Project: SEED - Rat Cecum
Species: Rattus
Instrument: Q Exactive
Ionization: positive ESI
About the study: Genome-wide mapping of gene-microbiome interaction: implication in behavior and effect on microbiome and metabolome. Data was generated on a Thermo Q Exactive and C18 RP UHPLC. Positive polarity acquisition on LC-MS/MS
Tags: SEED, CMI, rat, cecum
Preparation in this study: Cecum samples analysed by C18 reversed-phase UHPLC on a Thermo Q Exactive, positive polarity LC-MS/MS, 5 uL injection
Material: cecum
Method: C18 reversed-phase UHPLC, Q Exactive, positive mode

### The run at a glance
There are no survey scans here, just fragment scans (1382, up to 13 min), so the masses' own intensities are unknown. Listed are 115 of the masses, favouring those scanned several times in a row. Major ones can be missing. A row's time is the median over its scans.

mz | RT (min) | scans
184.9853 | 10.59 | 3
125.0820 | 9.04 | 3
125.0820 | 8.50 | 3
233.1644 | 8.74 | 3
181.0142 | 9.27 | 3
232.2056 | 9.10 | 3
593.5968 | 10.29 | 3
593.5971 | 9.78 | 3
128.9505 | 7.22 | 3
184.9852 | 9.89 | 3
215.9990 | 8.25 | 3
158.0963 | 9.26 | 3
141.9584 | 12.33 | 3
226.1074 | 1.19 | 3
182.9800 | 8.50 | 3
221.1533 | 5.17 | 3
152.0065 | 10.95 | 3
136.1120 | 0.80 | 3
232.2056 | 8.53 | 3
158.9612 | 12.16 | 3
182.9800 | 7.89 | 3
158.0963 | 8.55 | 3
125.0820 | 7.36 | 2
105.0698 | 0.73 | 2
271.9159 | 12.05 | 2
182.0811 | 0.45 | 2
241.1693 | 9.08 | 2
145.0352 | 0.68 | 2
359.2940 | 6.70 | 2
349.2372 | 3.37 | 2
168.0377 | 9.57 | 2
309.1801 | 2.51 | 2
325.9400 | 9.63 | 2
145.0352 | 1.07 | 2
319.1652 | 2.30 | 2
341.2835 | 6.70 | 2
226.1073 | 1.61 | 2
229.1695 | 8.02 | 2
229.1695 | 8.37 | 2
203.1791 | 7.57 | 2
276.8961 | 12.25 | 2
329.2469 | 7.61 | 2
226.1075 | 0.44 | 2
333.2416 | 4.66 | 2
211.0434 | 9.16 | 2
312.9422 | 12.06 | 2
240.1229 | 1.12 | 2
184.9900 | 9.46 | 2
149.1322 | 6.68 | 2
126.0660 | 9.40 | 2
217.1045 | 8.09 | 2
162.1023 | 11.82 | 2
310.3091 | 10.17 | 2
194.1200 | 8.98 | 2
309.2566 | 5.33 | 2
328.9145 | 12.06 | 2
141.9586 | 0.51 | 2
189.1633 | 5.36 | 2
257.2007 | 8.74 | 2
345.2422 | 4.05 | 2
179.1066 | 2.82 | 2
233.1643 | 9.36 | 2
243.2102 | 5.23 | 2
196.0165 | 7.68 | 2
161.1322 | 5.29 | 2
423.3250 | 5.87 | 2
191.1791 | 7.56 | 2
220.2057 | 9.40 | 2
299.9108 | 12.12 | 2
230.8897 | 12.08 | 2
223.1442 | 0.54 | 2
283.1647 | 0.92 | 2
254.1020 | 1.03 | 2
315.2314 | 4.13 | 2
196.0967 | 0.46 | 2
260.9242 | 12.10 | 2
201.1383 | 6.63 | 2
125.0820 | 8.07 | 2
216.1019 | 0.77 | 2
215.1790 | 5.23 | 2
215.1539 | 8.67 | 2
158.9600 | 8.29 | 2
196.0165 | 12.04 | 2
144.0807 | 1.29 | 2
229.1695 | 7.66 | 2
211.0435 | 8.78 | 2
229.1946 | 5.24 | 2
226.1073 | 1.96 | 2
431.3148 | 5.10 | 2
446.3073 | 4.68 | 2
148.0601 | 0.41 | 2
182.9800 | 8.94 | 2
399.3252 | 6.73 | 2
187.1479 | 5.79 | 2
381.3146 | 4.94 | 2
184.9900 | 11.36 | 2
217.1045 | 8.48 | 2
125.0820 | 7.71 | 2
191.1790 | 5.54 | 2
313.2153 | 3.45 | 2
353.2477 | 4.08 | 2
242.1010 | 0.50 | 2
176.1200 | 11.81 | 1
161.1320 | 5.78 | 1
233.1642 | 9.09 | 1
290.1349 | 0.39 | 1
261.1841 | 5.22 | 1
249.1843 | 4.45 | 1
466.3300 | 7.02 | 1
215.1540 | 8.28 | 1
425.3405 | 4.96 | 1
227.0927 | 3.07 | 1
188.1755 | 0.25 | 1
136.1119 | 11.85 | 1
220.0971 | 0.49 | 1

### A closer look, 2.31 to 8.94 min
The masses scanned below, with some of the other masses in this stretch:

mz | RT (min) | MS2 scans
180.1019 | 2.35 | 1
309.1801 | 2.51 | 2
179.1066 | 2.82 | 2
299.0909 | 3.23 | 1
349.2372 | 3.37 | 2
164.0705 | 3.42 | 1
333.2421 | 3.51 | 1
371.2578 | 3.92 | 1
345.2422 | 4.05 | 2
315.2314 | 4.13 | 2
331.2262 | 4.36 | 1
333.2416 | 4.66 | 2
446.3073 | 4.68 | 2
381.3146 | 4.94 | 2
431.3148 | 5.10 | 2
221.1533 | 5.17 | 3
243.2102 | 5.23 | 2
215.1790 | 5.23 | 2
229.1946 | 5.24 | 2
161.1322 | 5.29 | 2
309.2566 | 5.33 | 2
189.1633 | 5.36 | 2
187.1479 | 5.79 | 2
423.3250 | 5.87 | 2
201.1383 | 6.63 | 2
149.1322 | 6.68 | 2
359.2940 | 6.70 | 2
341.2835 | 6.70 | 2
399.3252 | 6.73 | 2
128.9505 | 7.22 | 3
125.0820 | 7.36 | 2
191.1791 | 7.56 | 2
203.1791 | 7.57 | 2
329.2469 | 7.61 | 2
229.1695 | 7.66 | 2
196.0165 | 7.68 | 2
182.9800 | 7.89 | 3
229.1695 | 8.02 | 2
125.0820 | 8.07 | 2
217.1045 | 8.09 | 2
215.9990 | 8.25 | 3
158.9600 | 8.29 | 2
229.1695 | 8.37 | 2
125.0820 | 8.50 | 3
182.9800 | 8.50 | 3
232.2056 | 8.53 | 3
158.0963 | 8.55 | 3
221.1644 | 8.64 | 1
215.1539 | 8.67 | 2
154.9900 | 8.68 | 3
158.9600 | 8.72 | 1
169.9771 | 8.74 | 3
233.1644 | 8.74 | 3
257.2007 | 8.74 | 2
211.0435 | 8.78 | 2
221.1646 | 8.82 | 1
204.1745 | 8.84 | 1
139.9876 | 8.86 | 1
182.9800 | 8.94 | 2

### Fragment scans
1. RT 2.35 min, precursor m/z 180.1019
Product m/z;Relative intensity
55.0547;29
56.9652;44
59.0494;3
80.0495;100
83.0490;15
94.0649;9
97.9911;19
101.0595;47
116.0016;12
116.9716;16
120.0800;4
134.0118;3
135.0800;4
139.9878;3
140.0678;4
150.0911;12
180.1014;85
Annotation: Ion formula C10H14NO2+; adduct and structure open.
Fragment ions: 180.1014: C10H14NO2+ precursor; 150.0911: C9H12NO+; 120.0800: C8H10N+; 101.0595: C5H9O2+; 94.0649: C6H8N+; 83.0490: C5H7O+; 80.0495: C5H6N+; 55.0547: C4H7+
Possible structures for C10H14NO2 [M]+ (probability): carboxybutylpyridinium, O=C(O)CCCC[n+]1ccccc1: 29%; none of these: 71%

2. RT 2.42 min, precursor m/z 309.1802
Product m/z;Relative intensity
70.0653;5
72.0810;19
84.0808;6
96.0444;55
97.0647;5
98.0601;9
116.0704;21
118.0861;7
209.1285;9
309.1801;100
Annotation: Best ion formula, uncertain: C16H25N2O4+.
Fragment ions: 309.1801: C16H25N2O4+ precursor; 209.1285: C11H17N2O2+; 118.0861: C5H12NO2+; 116.0704: C5H10NO2+; 98.0601: C5H8NO+; 97.0647: C6H9O+; 96.0444: C5H6NO+; 84.0808: C5H10N+; 72.0810: C4H10N+; 70.0653: C4H8N+

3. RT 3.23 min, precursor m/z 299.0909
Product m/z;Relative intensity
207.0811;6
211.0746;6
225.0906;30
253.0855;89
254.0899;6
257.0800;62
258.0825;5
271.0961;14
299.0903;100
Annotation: Ion formula C17H15O5+; adduct and structure open.
Fragment ions: 299.0903: C17H15O5+ precursor; 271.0961: C16H15O4+; 257.0800: C15H13O4+; 253.0855: C16H13O3+; 225.0906: C15H13O2+; 211.0746: C14H11O2+; 207.0811: C15H11O+

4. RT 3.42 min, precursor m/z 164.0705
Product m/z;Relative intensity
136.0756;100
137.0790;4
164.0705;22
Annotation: Ion formula C9H10NO2+; adduct and structure open.
Fragment ions: 164.0705: C9H10NO2+ precursor; 136.0756: C8H10NO+
Possible structures for C9H11NO3 [M+H-H2O]+ (probability): Tyrosine, NC(Cc1ccc(O)cc1)C(=O)O: 30%; none of these: 70%

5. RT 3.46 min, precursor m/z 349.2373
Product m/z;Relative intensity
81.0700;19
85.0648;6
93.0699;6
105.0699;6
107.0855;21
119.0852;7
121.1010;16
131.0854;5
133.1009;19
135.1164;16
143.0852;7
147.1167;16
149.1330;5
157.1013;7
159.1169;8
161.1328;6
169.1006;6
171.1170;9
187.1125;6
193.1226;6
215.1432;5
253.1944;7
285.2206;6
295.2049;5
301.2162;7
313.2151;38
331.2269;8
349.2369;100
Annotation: Likely formula C21H32O4 ([M+H]+, ion C21H33O4+).
Fragment ions: 349.2369: C21H33O4+ precursor; 331.2269: C21H31O3+; 313.2151: C21H29O2+; 301.2162: C20H29O2+; 295.2049: C21H27O+; 285.2206: C20H29O+; 253.1944: C19H25+; 215.1432: C15H19O+; 193.1226: C12H17O2+; 187.1125: C13H15O+; 171.1170: C13H15+; 169.1006: C13H13+; 161.1328: C12H17+; 159.1169: C12H15+; 157.1013: C12H13+; 149.1330: C11H17+; 147.1167: C11H15+; 143.0852: C11H11+; 135.1164: C10H15+; 133.1009: C10H13+; 131.0854: C10H11+; 121.1010: C9H13+; 119.0852: C9H11+; 107.0855: C8H11+; 105.0699: C8H9+; 93.0699: C7H9+; 85.0648: C5H9O+; 81.0700: C6H9+
Possible structures for C21H32O4 [M+H]+ (probability): Alfadolone, CC12CC(=O)C3C(CCC4CC(O)CCC43C)C1CCC2C(=O)CO: 35%; CC1(O)CCC2C(CCC3C2C(=O)CC2(C)C(C(=O)CO)CCC32)C1: 13%; CC(=O)C1(O)CCC2C3CCC4CC(O)CCC4(C)C3C(=O)CC21C: 12%; CC(=O)C1CCC2C3CCC4CC(O)C(O)CC4(C)C3C(=O)CC12C: 8%; CC(=O)C1CCC2C1(C)CCC1C23CCC2(O)CC(O)CCC12CO3: 7%; none of these: 25%

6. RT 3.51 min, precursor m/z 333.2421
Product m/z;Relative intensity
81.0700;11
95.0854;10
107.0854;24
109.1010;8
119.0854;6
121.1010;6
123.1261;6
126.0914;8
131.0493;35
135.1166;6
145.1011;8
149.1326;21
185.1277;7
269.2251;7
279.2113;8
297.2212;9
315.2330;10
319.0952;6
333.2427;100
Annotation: Ion formula C21H33O3+; adduct and structure open. Likely class: Steroids and steroid derivatives.
Fragment ions: 333.2427: C21H33O3+ precursor; 297.2212: C21H29O+; 279.2113: C21H27+; 269.2251: C20H29+; 149.1326: C11H17+; 145.1011: C11H13+; 135.1166: C10H15+; 131.0493: C9H7O+; 121.1010: C9H13+; 119.0854: C9H11+; 109.1010: C8H13+; 107.0854: C8H11+; 95.0854: C7H11+; 81.0700: C6H9+

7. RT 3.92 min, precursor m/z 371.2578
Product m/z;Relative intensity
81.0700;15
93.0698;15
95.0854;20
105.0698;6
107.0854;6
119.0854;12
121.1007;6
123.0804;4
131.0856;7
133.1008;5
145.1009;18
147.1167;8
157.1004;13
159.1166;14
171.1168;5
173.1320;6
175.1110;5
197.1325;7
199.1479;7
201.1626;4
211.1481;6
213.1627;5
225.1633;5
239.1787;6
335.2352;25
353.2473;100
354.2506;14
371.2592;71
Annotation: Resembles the [M+H-H2O]+ spectrum of ChenoDeoxyCholic acid (CC(CCC(=O)O)C1CCC2C3C(O)CC4CC(O)CCC4(C)C3CCC12C, m/z 375.2894); the precursor differs by -H4. Ion formula C24H35O3+. The link is tentative.
Fragment ions: 371.2592: C24H35O3+ precursor; 353.2473: C24H33O2+; 335.2352: C24H31O+; 239.1787: C18H23+; 225.1633: C17H21+; 211.1481: C16H19+; 201.1626: C15H21+; 199.1479: C15H19+; 197.1325: C15H17+; 173.1320: C13H17+; 171.1168: C13H15+; 159.1166: C12H15+; 157.1004: C12H13+; 147.1167: C11H15+; 145.1009: C11H13+; 133.1008: C10H13+; 131.0856: C10H11+; 121.1007: C9H13+; 119.0854: C9H11+; 107.0854: C8H11+; 105.0698: C8H9+; 95.0854: C7H11+; 93.0698: C7H9+; 81.0700: C6H9+

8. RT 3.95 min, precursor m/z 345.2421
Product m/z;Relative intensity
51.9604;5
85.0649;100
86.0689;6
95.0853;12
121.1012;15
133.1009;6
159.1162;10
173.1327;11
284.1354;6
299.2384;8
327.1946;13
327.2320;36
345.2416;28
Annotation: Ion formula C22H33O3+; adduct and structure open.
Fragment ions: 345.2416: C22H33O3+ precursor; 327.2320: C22H31O2+; 173.1327: C13H17+; 159.1162: C12H15+; 133.1009: C10H13+; 121.1012: C9H13+; 95.0853: C7H11+; 85.0649: C5H9O+

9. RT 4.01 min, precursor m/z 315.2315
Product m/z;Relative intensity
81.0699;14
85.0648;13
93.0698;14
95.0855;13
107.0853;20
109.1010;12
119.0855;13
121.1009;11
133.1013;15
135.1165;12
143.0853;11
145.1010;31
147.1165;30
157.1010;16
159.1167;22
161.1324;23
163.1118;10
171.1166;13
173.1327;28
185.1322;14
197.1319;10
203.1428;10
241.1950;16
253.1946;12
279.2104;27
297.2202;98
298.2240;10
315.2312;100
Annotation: Ion formula C21H31O2+; adduct and structure open. Likely class: Steroids and steroid derivatives.
Fragment ions: 315.2312: C21H31O2+ precursor; 297.2202: C21H29O+; 279.2104: C21H27+; 253.1946: C19H25+; 241.1950: C18H25+; 203.1428: C14H19O+; 197.1319: C15H17+; 185.1322: C14H17+; 173.1327: C13H17+; 171.1166: C13H15+; 163.1118: C11H15O+; 161.1324: C12H17+; 159.1167: C12H15+; 157.1010: C12H13+; 147.1165: C11H15+; 145.1010: C11H13+; 143.0853: C11H11+; 135.1165: C10H15+; 133.1013: C10H13+; 121.1009: C9H13+; 119.0855: C9H11+; 109.1010: C8H13+; 107.0853: C8H11+; 95.0855: C7H11+; 93.0698: C7H9+; 85.0648: C5H9O+; 81.0699: C6H9+
Possible structures for C21H30O2 [M+H]+ (probability): CC(=O)C1CCC2=C3CC=C4CC(O)CCC4(C)C3CCC21C: 24%; none of these: 76%

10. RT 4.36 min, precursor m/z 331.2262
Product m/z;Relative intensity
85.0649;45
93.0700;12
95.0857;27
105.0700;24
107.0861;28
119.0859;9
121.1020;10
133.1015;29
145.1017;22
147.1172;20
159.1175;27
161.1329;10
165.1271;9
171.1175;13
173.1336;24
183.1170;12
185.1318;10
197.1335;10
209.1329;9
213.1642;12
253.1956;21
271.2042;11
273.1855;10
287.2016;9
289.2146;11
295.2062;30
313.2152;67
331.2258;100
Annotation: Likely formula C21H30O3 ([M+H]+, ion C21H31O3+). Likely class: Steroids and steroid derivatives.
Fragment ions: 331.2258: C21H31O3+ precursor; 313.2152: C21H29O2+; 295.2062: C21H27O+; 273.1855: C18H25O2+; 253.1956: C19H25+; 213.1642: C16H21+; 185.1318: C14H17+; 183.1170: C14H15+; 171.1175: C13H15+; 165.1271: C11H17O+; 161.1329: C12H17+; 159.1175: C12H15+; 147.1172: C11H15+; 145.1017: C11H13+; 133.1015: C10H13+; 121.1020: C9H13+; 119.0859: C9H11+; 107.0861: C8H11+; 105.0700: C8H9+; 95.0857: C7H11+; 93.0700: C7H9+; 85.0649: C5H9O+
Possible structures for C21H30O3 [M+H]+ (probability): 4beta,5beta-Epoxypregnane-3,20-dione, CC(=O)C1CCC2C3CCC45OC4C(=O)CCC5(C)C3CCC12C: 6%; CC(=O)C1CCC2C3CC(=O)C4CC(=O)CCC4(C)C3CCC12C: 5%; CC(=O)C1CCC2C3C(=O)CC4CC(=O)CCC4(C)C3CCC12C: 3%; none of these: 86%

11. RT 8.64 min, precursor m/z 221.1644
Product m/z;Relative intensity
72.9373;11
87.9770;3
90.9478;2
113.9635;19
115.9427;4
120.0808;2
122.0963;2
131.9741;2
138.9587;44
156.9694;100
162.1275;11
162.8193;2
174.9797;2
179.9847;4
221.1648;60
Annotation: Likely inorganic or metal-containing ion.

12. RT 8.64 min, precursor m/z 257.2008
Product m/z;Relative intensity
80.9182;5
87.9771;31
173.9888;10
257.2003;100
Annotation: Best ion formula, uncertain: C17H25N2+. Another ion of the same compound would help confirm this.

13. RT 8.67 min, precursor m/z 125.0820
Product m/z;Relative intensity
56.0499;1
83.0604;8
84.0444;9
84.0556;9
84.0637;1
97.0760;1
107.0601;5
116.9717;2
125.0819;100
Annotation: Best ion formula, uncertain: C5H9N4+.

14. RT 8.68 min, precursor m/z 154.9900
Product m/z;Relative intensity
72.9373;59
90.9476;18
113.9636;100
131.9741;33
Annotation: Likely inorganic or metal-containing ion.

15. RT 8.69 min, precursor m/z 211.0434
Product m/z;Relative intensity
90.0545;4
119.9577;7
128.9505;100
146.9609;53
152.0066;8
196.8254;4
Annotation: Likely inorganic or metal-containing ion.

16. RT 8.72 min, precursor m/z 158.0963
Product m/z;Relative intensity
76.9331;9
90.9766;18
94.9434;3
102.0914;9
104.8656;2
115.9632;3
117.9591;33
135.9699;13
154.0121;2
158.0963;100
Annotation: Likely inorganic or metal-containing ion.

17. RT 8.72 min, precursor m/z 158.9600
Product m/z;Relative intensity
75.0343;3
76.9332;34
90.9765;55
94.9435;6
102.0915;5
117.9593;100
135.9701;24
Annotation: Likely inorganic or metal-containing ion.

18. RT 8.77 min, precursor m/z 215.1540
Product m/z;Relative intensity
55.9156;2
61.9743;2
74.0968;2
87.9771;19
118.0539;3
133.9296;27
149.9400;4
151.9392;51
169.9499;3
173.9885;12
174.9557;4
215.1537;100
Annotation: Likely inorganic or metal-containing ion.

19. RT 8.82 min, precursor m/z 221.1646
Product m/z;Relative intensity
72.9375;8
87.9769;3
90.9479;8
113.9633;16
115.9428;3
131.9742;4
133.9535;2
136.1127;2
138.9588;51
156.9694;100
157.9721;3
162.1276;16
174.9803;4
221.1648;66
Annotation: Likely inorganic or metal-containing ion.

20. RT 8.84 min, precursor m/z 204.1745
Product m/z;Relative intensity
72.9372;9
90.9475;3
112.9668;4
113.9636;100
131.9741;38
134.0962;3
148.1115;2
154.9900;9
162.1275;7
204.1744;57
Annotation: Best ion formula, uncertain: C14H22N+. The call may need more than this one scan. Much of the strong signal is not assigned to this ion.

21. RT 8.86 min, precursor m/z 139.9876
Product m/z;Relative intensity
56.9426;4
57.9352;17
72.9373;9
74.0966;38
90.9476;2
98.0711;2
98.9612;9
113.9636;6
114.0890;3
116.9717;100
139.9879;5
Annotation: Likely inorganic or metal-containing ion. A better scan would help confirm this.

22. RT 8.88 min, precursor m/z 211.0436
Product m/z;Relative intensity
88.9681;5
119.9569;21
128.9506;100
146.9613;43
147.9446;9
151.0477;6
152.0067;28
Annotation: Likely inorganic or metal-containing ion.

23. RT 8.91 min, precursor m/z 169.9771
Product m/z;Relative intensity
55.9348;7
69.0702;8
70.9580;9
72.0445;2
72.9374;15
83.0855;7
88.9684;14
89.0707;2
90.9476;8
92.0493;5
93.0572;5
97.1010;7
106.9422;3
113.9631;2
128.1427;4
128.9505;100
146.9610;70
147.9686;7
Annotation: Likely inorganic or metal-containing ion.

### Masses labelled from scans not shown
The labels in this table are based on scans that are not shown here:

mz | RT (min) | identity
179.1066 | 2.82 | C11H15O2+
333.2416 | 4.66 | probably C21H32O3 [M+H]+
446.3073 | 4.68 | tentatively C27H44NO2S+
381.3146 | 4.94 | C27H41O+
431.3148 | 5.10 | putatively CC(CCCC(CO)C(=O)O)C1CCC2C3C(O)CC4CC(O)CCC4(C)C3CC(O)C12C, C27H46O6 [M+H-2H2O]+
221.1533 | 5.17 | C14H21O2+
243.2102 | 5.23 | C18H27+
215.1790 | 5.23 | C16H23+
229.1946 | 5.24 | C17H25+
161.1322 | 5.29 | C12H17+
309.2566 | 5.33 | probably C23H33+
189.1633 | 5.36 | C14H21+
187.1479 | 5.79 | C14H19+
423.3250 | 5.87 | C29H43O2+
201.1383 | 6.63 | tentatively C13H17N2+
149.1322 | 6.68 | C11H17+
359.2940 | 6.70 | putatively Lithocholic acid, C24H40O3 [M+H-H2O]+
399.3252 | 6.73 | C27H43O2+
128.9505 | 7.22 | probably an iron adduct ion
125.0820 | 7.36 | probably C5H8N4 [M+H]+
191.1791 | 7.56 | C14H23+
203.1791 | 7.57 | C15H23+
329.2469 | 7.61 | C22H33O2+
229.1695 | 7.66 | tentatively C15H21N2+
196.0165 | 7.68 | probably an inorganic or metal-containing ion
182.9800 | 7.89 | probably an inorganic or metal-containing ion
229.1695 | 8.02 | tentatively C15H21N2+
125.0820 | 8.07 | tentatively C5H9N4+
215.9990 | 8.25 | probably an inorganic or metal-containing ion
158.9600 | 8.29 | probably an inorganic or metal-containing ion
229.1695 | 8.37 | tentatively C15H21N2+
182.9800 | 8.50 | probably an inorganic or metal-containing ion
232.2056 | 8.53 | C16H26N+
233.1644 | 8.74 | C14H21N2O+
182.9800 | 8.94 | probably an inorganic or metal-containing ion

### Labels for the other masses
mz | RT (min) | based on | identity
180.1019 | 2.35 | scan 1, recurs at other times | C10H14NO2+ (perhaps background, or a peak's tail)
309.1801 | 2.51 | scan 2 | tentatively C16H25N2O4+
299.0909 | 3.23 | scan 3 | C17H15O5+
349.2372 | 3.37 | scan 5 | probably C21H32O4 [M+H]+
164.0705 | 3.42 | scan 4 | C9H10NO2+
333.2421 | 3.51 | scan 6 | C21H33O3+
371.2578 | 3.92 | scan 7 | C24H35O3+
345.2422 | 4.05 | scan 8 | C22H33O3+
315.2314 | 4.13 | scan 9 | C21H31O2+
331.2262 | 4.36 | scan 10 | probably C21H30O3 [M+H]+
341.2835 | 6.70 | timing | probably [M+H-2H2O]+ of the molecule that gives 359.2940 (putatively Lithocholic acid)
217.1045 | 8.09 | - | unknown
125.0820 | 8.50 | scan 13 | tentatively C5H9N4+
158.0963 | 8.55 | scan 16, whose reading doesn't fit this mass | unknown
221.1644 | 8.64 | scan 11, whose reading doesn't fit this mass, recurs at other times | unknown (perhaps background, or a peak's tail)
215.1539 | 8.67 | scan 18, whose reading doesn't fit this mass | unknown
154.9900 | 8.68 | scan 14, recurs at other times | probably an inorganic or metal-containing ion (perhaps background, or a peak's tail)
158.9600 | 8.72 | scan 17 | probably an inorganic or metal-containing ion
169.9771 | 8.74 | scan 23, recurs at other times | probably an inorganic or metal-containing ion (perhaps background, or a peak's tail)
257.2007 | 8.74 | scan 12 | tentatively C17H25N2+
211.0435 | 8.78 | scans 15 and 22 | probably an inorganic or metal-containing ion
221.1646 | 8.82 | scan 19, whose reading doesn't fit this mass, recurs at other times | unknown (perhaps background, or a peak's tail)
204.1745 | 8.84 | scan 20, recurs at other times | tentatively C14H22N+ (the spectrum may be mixed) (perhaps background, or a peak's tail)
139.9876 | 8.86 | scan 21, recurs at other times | probably an inorganic or metal-containing ion (perhaps background, or a peak's tail)

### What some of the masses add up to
- At 6.70 min, 2 masses probably come from one molecule, putatively Lithocholic acid (C24H40O3): 359.2940 [M+H-H2O]+ and 341.2835 [M+H-2H2O]+.